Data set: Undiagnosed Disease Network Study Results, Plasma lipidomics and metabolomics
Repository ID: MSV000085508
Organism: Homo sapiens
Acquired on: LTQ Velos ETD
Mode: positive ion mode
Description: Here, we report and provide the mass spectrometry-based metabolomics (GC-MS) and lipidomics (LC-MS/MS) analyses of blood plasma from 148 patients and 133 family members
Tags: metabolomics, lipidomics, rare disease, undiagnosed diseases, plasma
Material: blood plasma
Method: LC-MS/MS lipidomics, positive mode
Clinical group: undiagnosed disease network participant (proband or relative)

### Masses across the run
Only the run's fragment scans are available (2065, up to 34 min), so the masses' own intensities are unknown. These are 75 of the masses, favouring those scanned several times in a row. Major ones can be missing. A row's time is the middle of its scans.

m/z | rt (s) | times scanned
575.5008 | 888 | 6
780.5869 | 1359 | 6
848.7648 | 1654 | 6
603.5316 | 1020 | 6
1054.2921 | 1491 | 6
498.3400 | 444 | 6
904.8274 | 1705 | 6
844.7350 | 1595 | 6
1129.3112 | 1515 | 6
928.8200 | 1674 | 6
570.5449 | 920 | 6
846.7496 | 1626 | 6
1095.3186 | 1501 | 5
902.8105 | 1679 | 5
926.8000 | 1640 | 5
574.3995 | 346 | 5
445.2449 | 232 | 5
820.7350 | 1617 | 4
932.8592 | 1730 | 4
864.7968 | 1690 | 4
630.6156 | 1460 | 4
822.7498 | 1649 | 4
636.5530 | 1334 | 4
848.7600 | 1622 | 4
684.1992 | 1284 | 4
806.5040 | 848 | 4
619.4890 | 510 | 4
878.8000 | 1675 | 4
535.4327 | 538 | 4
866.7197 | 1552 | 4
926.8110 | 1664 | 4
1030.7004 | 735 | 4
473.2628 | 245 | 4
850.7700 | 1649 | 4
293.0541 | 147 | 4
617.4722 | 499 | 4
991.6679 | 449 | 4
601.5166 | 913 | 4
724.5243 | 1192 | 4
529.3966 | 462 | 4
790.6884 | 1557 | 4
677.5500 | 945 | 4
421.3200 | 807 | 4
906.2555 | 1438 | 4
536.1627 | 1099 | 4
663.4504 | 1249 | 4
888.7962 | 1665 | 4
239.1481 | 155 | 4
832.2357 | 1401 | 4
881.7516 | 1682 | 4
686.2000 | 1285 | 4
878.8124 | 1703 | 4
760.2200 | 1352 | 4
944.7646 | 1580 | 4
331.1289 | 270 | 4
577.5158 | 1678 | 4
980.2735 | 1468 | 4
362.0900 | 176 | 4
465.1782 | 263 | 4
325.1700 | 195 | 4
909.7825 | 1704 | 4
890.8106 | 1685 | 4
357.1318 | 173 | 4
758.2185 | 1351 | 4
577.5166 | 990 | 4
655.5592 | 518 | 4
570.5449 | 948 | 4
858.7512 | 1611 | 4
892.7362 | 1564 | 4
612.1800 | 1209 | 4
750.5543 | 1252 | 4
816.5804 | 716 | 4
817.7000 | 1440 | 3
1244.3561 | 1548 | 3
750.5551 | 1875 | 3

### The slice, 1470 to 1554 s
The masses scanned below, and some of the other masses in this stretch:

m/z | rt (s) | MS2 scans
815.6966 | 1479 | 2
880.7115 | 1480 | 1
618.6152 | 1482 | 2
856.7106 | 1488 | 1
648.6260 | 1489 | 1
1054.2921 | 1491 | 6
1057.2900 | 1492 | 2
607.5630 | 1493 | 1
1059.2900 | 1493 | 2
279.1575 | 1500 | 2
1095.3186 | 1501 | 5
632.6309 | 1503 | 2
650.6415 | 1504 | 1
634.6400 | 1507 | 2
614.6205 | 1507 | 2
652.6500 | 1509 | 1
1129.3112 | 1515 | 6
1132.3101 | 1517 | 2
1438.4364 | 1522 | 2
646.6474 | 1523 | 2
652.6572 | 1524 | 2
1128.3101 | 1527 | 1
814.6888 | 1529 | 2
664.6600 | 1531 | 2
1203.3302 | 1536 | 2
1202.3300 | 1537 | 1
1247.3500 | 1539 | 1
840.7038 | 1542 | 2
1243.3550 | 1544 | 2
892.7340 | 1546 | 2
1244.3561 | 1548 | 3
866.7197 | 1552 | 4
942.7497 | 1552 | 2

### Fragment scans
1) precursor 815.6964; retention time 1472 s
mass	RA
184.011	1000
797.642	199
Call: Best ion formula, uncertain: C47H96N2O6P+. This scan alone may not settle the call.

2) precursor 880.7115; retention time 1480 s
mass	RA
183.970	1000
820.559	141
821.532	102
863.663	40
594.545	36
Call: The ion is C52H99NO7P+. This scan alone may not settle the call. Much of the strong signal is not assigned to this ion.

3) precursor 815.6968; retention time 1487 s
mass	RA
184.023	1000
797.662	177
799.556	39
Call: Best ion formula, uncertain: C47H96N2O6P+.

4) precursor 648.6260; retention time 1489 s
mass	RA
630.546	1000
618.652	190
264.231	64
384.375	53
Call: The ion is C42H82NO3+. This scan alone may not settle the call.

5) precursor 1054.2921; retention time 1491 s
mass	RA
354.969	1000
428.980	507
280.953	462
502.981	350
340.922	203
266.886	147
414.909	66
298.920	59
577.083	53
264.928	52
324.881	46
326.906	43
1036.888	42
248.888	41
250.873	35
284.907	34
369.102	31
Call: Likely siloxane background ion. This scan alone may not settle the call.

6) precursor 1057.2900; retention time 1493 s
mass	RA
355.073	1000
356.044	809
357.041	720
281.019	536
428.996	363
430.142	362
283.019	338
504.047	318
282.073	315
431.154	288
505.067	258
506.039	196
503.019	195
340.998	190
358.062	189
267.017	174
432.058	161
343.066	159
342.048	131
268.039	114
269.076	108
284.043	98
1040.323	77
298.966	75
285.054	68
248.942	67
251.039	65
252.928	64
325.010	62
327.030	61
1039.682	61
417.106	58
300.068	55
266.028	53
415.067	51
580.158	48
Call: Likely siloxane background ion. This scan alone may not settle the call.

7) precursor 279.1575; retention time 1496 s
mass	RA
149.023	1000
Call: Ion C16H23O4+, likely [M+H]+ of C16H22O4; structure open.
Peaks:
- 149.023 = C8H5O3+
Candidates for C16H22O4 [M+H]+, with the chance of each:
- 0.27 Dibutyl phthalate, CCCCOC(=O)c1ccccc1C(=O)OCCCC
- 0.07 Diisobutyl phthalate, CC(C)COC(=O)c1ccccc1C(=O)OCC(C)C
- 0.06 Octyl hydrogen phthalate, CCCCCCCCOC(=O)c1ccccc1C(=O)O
- 0.60 something else

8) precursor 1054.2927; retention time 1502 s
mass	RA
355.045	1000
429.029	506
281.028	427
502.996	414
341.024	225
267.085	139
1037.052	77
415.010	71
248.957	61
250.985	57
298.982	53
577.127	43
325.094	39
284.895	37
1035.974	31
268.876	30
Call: Likely siloxane background ion. This scan alone may not settle the call.

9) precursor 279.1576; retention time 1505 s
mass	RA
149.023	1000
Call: Ion C16H23O4+, likely [M+H]+ of C16H22O4; structure open.
Peaks:
- 149.023 = C8H5O3+
Candidates for C16H22O4 [M+H]+, with the chance of each:
- 0.27 Dibutyl phthalate, CCCCOC(=O)c1ccccc1C(=O)OCCCC
- 0.05 Diisobutyl phthalate, CC(C)COC(=O)c1ccccc1C(=O)OCC(C)C
- 0.05 Octyl hydrogen phthalate, CCCCCCCCOC(=O)c1ccccc1C(=O)O
- 0.63 something else

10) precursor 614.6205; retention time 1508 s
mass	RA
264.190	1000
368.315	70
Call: The ion is C42H80NO+. This scan alone may not settle the call.

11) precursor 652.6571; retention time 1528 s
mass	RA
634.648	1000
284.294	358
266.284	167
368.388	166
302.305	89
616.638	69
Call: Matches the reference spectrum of Cer 42:0;O2: C42H85NO3, ion [M+H]+.
Peaks:
- 266.284 = C18H36N+
- 284.294 = C18H38NO+
- 302.305 = C18H40NO2+
- 368.388 = C24H50NO+
- 616.638 = C42H82NO+
- 634.648 = C42H84NO2+

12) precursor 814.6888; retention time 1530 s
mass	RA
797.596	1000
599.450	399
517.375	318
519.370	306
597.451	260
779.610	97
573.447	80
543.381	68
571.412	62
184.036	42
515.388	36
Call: Best ion formula, uncertain: C51H92NO6+. This scan alone may not settle the call. Much of the strong signal is not assigned to this ion.

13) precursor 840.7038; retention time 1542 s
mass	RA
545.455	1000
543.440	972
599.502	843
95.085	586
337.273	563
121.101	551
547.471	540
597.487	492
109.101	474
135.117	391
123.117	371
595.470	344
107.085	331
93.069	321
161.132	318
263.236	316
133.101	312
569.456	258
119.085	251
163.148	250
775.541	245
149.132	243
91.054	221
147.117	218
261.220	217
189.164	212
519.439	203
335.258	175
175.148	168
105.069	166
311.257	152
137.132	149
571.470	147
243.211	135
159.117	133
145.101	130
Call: Lipid: TG 50:6 (C53H90O6, [M+NH4]+). Sum composition; the individual chains are not resolved.
Peaks:
- 91.054 = C7H7+
- 93.069 = C7H9+
- 95.085 = C7H11+
- 105.069 = C8H9+
- 107.085 = C8H11+
- 109.101 = C8H13+
- 119.085 = C9H11+
- 121.101 = C9H13+
- 123.117 = C9H15+
- 133.101 = C10H13+
- 135.117 = C10H15+
- 137.132 = C10H17+
- 145.101 = C11H13+
- 147.117 = C11H15+
- 149.132 = C11H17+
- 159.117 = C12H15+
- 161.132 = C12H17+
- 163.148 = C12H19+
- 175.148 = C13H19+
- 189.164 = C14H21+
- 243.211 = C18H27+
- 261.220 = C18H29O+
- 263.236 = C18H31O+
- 311.257 = C19H35O3+
- 335.258 = C21H35O3+
- 337.273 = C21H37O3+
- 519.439 = C33H59O4+
- 543.440 = C35H59O4+
- 545.455 = C35H61O4+
- 547.471 = C35H63O4+
- 569.456 = C37H61O4+
- 571.470 = C37H63O4+
- 595.470 = C39H63O4+
- 597.487 = C39H65O4+
- 599.502 = C39H67O4+

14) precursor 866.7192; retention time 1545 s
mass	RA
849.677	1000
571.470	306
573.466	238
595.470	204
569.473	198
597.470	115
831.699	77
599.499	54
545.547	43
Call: triacylglycerol; TG 52:7; C55H92O6; [M+NH4]+. Sum composition; the individual chains are not resolved.
Peaks:
- 571.470 = C37H63O4+
- 595.470 = C39H63O4+
- 599.499 = C39H67O4+

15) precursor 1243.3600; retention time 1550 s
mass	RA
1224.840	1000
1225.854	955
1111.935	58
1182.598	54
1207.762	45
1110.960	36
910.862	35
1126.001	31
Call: Best ion formula, uncertain: C56H68NaO30+.

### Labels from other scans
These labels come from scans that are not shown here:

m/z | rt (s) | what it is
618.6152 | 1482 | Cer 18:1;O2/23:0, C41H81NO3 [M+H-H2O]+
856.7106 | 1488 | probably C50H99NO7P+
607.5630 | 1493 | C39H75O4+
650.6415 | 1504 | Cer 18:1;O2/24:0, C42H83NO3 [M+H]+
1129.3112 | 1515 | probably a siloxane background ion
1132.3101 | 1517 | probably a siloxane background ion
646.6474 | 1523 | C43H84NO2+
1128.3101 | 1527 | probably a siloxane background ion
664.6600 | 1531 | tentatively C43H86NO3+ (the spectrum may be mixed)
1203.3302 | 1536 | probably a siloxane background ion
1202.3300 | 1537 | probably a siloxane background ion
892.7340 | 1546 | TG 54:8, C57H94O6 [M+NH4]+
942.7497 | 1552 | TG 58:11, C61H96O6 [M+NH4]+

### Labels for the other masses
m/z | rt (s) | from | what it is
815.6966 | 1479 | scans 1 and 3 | tentatively C47H96N2O6P+
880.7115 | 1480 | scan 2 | probably C52H99NO7P+ (the spectrum may be mixed)
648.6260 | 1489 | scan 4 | probably C42H82NO3+
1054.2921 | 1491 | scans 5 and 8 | probably a siloxane background ion
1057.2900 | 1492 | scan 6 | probably a siloxane background ion
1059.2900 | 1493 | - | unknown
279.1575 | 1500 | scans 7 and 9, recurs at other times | probably C16H22O4 [M+H]+ (perhaps background, or a peak's tail)
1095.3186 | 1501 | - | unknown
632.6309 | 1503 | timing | probably [M+H-H2O]+ of the molecule that gives 650.6415 (Cer 18:1;O2/24:0)
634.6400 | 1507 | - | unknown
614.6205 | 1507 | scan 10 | probably C42H80NO+
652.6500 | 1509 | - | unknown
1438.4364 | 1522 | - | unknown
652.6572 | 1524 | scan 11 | putatively Cer 42:0;O2, C42H85NO3 [M+H]+
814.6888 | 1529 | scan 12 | tentatively C51H92NO6+ (the spectrum may be mixed)
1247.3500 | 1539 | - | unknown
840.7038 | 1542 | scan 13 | TG 50:6, C53H90O6 [M+NH4]+
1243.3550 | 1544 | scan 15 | tentatively C56H68NaO30+
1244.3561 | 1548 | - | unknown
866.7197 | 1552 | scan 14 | TG 52:7, C55H92O6 [M+NH4]+

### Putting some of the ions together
- At 1504 s, 2 masses probably come from one molecule, Cer 18:1;O2/24:0 (C42H83NO3): 650.6415 [M+H]+ and 632.6309 [M+H-H2O]+.